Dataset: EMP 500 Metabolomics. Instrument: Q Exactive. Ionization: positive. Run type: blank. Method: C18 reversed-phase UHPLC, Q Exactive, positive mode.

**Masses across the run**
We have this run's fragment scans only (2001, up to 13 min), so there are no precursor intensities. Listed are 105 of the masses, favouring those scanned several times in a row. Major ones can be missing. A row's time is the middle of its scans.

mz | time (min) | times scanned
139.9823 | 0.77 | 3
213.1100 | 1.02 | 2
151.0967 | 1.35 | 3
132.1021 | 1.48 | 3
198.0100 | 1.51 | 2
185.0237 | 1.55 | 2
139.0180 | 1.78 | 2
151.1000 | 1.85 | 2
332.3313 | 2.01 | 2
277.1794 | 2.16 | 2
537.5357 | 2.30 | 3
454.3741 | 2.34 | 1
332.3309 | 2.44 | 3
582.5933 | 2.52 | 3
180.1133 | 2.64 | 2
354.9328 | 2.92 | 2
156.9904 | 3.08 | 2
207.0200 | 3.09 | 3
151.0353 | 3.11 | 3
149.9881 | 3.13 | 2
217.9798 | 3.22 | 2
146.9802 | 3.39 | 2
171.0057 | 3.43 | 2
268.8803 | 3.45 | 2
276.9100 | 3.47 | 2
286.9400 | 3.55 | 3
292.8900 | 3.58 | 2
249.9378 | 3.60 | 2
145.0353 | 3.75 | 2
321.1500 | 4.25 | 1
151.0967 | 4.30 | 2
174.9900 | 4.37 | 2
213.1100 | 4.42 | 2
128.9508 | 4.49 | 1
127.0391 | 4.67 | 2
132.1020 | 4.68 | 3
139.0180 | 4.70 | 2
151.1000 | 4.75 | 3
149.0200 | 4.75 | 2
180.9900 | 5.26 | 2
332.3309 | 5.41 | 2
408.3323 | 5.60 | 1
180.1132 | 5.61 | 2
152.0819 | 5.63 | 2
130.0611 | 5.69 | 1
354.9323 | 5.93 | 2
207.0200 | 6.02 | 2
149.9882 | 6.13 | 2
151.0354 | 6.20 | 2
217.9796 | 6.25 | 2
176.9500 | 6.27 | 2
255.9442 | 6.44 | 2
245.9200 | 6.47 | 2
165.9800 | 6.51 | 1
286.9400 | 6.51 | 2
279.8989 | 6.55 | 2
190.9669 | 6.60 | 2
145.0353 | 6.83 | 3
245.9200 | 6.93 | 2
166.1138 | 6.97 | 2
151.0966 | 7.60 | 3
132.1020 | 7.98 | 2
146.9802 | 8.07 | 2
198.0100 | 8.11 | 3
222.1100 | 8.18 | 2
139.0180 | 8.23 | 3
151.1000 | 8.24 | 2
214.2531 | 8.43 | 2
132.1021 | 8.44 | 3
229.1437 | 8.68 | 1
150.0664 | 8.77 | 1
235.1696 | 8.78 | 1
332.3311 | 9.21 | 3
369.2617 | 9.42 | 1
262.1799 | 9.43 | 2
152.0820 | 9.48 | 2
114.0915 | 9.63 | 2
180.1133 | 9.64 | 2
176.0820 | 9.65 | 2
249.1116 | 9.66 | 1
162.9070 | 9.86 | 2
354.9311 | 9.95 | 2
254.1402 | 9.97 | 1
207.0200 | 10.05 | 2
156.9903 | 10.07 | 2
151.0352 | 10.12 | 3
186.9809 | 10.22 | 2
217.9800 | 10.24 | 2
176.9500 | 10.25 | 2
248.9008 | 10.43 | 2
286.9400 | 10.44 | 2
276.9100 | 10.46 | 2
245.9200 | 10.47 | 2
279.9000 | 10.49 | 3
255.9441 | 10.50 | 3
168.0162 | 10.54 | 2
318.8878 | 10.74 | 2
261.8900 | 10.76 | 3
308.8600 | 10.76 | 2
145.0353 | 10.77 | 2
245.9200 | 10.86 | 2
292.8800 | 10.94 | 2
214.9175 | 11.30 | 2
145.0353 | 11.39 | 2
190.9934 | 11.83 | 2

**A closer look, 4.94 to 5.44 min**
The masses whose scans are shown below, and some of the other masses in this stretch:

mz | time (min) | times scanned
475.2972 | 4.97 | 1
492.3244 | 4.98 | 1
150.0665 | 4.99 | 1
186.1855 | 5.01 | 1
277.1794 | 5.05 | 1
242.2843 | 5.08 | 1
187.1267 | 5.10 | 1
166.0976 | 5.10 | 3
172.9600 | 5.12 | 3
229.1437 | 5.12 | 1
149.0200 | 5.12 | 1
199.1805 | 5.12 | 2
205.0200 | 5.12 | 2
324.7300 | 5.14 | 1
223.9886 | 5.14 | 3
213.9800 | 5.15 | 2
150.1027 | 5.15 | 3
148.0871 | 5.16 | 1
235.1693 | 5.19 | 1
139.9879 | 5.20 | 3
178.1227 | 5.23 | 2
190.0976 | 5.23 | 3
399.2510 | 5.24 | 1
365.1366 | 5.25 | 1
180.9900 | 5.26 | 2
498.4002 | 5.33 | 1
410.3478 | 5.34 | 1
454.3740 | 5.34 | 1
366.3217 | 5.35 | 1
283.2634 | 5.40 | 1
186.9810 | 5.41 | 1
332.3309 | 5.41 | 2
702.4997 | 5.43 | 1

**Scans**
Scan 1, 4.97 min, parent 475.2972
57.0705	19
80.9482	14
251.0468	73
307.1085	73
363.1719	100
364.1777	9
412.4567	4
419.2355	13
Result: C28H44O4P+; most likely C28H43O4P as [M+H]+. No structure assigned. Estimated probability 0.97. Class: Organic phosphoric acids and derivatives.
Assigned peaks: 419.2355 C24H36O4P+ loss of C4H8 | 363.1719 C20H28O4P+ | 307.1085 C16H20O4P+ | 251.0468 C12H12O4P+ | 57.0705 C4H9+
Structure candidates for C28H43O4P [M+H]+, most likely first: bis(2,4-ditert-butylphenyl) hydrogen phosphate, CC(C)(C)c1ccc(OP(=O)(O)Oc2ccc(C(C)(C)C)cc2C(C)(C)C)c(C(C)(C)C)c1: 0.58 | something else: 0.42

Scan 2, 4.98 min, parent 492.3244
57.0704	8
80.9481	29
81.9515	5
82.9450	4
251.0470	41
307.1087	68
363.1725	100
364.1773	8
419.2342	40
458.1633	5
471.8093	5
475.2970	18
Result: Elutes with scan 1, and together they fit one molecule, C28H43O4P, as [M+H]+ there and [M+NH4]+ here. Tentatively bis(2,4-ditert-butylphenyl) hydrogen phosphate, CC(C)(C)c1ccc(OP(=O)(O)Oc2ccc(C(C)(C)C)cc2C(C)(C)C)c(C(C)(C)C)c1 (C28H43O4P, [M+NH4]+). Estimated probability 0.54. Class: Organic phosphoric acids and derivatives.
Assigned peaks: 475.2970 C28H44O4P+ loss of NH3 | 419.2342 C24H36O4P+ loss of C4H11N | 363.1725 C20H28O4P+ | 307.1087 C16H20O4P+ | 251.0470 C12H12O4P+ | 57.0704 C4H9+
Structure candidates for C28H43O4P [M+NH4]+, most likely first: bis(2,4-ditert-butylphenyl) hydrogen phosphate, CC(C)(C)c1ccc(OP(=O)(O)Oc2ccc(C(C)(C)C)cc2C(C)(C)C)c(C(C)(C)C)c1: 0.54 | bis(2,6-ditert-butylphenyl) hydrogen phosphate, CC(C)(C)c1cccc(C(C)(C)C)c1OP(=O)(O)Oc1c(C(C)(C)C)cccc1C(C)(C)C: 0.04 | bis(3,5-ditert-butylphenyl) hydrogen phosphate, CC(C)(C)c1cc(OP(=O)(O)Oc2cc(C(C)(C)C)cc(C(C)(C)C)c2)cc(C(C)(C)C)c1: 0.03 | something else: 0.39

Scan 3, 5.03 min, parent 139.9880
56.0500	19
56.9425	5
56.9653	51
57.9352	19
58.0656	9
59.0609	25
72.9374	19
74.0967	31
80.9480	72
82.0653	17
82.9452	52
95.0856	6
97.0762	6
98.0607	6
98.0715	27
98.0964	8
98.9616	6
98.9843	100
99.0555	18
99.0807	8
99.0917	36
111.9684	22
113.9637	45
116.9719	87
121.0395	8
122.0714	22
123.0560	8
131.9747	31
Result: Likely inorganic or metal-containing ion. A better scan would help confirm this. Estimated probability 0.78.

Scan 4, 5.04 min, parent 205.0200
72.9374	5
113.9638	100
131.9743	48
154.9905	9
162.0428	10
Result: Likely inorganic or metal-containing ion. Estimated probability 0.80.

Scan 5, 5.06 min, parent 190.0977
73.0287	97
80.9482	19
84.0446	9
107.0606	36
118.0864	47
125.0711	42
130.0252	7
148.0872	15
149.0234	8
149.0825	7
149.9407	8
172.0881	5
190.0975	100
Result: Ion formula C10H12N3O+; adduct and structure open. A better scan would help confirm this.

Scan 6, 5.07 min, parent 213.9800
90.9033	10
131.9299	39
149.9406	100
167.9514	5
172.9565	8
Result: Likely inorganic or metal-containing ion. Estimated probability 0.80.

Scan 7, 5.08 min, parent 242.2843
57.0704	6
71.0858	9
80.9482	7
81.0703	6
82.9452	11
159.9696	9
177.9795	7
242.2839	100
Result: Ion formula C16H36N+; adduct and structure open.

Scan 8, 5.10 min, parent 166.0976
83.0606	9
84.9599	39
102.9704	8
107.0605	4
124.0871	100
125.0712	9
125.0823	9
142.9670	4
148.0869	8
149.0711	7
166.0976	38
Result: C8H12N3O+; most likely C8H11N3O as [M+H]+. No structure assigned. Estimated probability 0.87.
Assigned peaks: 166.0976 C8H12N3O+ precursor | 149.0711 C8H9N2O+ loss of NH3 | 148.0869 C8H10N3+ loss of H2O | 125.0712 C6H9N2O+ loss of C2H3N | 124.0871 C6H10N3+ loss of C2H2O | 107.0605 C6H7N2+ loss of C2H5NO | 83.0606 C4H7N2+ loss of C4H5NO
Structure candidates for C8H11N3O [M+H]+, most likely first: N-(2,4-diaminophenyl)acetamide, CC(=O)Nc1ccc(N)cc1N: 0.08 | CC(=O)Nc1cnc(C)nc1C (in silico): 0.05 | N-(2,5-dimethylpyrimidin-4-yl)acetamide, CC(=O)Nc1nc(C)ncc1C (in silico): 0.03 | something else: 0.84

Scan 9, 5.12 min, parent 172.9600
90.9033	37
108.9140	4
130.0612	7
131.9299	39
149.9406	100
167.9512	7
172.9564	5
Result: Likely inorganic or metal-containing ion. Estimated probability 0.80.

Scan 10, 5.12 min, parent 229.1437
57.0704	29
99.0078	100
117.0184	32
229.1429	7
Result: C12H21O4+; most likely C12H20O4 as [M+H]+. No structure assigned. Estimated probability 0.99.
Assigned peaks: 229.1429 C12H21O4+ precursor | 117.0184 C4H5O4+ | 99.0078 C4H3O3+ | 57.0704 C4H9+

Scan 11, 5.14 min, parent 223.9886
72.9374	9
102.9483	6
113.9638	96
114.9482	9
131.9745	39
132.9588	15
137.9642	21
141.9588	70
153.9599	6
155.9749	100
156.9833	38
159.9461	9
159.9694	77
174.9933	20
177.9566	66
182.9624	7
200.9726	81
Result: Likely inorganic or metal-containing ion. Estimated probability 0.80.

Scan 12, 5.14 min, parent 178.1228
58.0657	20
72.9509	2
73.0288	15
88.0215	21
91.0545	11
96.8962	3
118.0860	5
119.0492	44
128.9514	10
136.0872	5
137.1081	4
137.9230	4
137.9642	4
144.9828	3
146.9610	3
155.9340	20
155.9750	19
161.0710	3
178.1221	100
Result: Ion formula C11H16NO+; adduct and structure open.

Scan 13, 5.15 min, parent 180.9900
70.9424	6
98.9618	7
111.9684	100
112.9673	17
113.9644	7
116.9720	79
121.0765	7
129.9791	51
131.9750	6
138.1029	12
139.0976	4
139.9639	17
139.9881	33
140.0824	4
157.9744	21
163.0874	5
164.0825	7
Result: Likely inorganic or metal-containing ion. Estimated probability 0.80.

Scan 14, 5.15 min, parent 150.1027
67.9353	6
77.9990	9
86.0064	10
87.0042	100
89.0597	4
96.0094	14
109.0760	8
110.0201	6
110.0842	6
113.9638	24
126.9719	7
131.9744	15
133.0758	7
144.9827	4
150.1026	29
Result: Ion formula C8H12N3+; adduct and structure open. A better scan would help confirm this. Some main peaks are unassigned, so the spectrum may be mixed.

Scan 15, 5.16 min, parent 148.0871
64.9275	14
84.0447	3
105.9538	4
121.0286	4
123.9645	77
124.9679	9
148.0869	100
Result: Tentative composition C7H15OS+. What was isolated is the M+1 isotope of that ion.

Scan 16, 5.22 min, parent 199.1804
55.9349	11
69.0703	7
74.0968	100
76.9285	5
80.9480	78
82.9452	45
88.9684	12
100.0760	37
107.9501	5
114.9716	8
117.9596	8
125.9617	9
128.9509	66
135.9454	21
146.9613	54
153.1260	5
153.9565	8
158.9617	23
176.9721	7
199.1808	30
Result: Tentative composition C11H23N2O+. Some main peaks are unassigned, so the spectrum may be mixed.

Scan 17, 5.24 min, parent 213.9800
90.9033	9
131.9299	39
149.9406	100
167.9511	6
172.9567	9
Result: Likely inorganic or metal-containing ion. Estimated probability 0.80.

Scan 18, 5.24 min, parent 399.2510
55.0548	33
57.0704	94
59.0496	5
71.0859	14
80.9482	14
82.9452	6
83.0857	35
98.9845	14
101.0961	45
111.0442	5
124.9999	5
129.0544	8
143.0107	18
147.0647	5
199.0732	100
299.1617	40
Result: [M+H]+ of C18H39O7P: Tri(butoxyethyl)phosphate, CCCCOCCOP(=O)(OCCOCCCC)OCCOCCCC, or an isomer much like it. Estimated probability 0.95. Class: Organic phosphoric acids and derivatives.
Assigned peaks: 299.1617 C12H28O6P+ | 199.0732 C6H16O5P+ | 147.0647 C6H11O4+ | 143.0107 C2H8O5P+ | 129.0544 C6H9O3+ | 124.9999 C2H6O4P+ | 111.0442 C6H7O2+ | 101.0961 C6H13O+ | 98.9845 H4O4P+ | 83.0857 C6H11+ | 71.0859 C5H11+ | 59.0496 C3H7O+ | 57.0704 C4H9+ | 55.0548 C4H7+
Structure candidates for C18H39O7P [M+H]+, most likely first: Tri(butoxyethyl)phosphate, CCCCOCCOP(=O)(OCCOCCCC)OCCOCCCC: 0.48 | something else: 0.52

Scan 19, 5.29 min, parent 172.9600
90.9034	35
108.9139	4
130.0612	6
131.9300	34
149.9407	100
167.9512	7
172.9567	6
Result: Likely inorganic or metal-containing ion. Estimated probability 0.80.

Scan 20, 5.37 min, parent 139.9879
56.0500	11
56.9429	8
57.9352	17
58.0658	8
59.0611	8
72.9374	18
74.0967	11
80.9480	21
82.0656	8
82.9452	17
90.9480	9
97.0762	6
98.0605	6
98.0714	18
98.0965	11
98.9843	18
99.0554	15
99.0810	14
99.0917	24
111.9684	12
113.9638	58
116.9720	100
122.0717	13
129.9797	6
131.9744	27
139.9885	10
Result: Likely inorganic or metal-containing ion. A better scan would help confirm this. Estimated probability 0.78.

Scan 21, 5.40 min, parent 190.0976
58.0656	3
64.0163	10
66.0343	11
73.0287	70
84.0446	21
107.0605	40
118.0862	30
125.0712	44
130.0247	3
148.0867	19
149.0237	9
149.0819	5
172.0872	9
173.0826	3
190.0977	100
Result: C10H12N3O+; most likely C10H11N3O as [M+H]+. No structure assigned. Estimated probability 0.71.
Assigned peaks: 190.0977 C10H12N3O+ precursor | 172.0872 C10H10N3+ loss of H2O | 148.0867 C8H10N3+ loss of C2H2O | 125.0712 C6H9N2O+ loss of C4H3N | 107.0605 C6H7N2+ loss of C4H5NO | 84.0446 C4H6NO+ | 66.0343 C4H4N+ | 58.0656 C3H8N+
Structure candidates for C10H11N3O [M+H]+, most likely first: Cc1cc(C)n2c(=O)cc(C)nc2n1 (in silico): 0.11 | something else: 0.89

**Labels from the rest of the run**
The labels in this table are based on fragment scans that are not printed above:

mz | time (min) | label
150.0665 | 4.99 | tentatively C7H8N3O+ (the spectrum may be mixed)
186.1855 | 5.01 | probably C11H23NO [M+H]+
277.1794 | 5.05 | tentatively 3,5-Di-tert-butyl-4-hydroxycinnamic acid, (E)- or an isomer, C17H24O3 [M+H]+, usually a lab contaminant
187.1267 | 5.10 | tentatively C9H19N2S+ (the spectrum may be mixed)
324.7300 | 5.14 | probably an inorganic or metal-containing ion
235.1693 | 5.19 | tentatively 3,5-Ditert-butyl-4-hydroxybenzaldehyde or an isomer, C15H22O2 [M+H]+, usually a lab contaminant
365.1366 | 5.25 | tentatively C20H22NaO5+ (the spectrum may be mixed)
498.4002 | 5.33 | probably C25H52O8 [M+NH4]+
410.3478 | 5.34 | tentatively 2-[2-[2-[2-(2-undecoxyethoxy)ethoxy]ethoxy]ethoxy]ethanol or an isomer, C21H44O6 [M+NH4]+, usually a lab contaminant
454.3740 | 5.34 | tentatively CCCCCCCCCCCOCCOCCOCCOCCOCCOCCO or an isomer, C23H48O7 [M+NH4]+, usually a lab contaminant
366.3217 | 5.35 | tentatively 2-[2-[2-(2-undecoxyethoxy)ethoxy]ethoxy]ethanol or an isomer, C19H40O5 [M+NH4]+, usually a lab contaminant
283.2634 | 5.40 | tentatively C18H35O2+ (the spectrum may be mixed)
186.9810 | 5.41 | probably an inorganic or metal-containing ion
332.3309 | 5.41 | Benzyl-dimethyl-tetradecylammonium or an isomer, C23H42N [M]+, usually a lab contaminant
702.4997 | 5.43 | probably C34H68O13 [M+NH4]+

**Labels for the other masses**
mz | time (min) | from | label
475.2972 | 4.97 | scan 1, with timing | probably [M+H]+ of the molecule that gives 492.3244 (C28H43O4P), usually a lab contaminant
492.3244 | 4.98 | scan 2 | tentatively bis(2,4-ditert-butylphenyl) hydrogen phosphate, C28H43O4P [M+NH4]+, usually a lab contaminant
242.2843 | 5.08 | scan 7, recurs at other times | probably C16H36N+ (perhaps background, or a peak's tail)
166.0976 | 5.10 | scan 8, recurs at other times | probably C8H11N3O [M+H]+ (perhaps background, or a peak's tail)
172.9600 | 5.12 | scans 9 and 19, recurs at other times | probably an inorganic or metal-containing ion (perhaps background, or a peak's tail)
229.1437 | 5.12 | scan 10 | probably C12H20O4 [M+H]+
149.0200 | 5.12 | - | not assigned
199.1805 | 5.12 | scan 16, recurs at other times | tentatively C11H23N2O+ (the spectrum may be mixed) (perhaps background, or a peak's tail)
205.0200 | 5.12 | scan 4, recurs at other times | probably an inorganic or metal-containing ion (perhaps background, or a peak's tail)
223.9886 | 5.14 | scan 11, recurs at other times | probably an inorganic or metal-containing ion (perhaps background, or a peak's tail)
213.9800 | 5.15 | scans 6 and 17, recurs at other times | probably an inorganic or metal-containing ion (perhaps background, or a peak's tail)
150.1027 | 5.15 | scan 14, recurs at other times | probably C8H12N3+ (the spectrum may be mixed) (perhaps background, or a peak's tail)
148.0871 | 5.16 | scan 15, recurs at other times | perhaps an isotope peak of C7H15OS+ (perhaps background, or a peak's tail)
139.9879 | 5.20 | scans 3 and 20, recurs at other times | probably an inorganic or metal-containing ion (perhaps background, or a peak's tail)
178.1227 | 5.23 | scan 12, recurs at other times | probably C11H16NO+ (perhaps background, or a peak's tail)
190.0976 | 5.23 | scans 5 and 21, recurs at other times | probably C10H11N3O [M+H]+ (perhaps background, or a peak's tail)
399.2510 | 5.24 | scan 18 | Tri(butoxyethyl)phosphate or an isomer, C18H39O7P [M+H]+, usually a lab contaminant
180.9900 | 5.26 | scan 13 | probably an inorganic or metal-containing ion

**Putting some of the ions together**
- At 4.98 min, 2 masses probably come from one molecule, tentatively bis(2,4-ditert-butylphenyl) hydrogen phosphate (C28H43O4P), usually a lab contaminant: 492.3244 [M+NH4]+ and 475.2972 [M+H]+.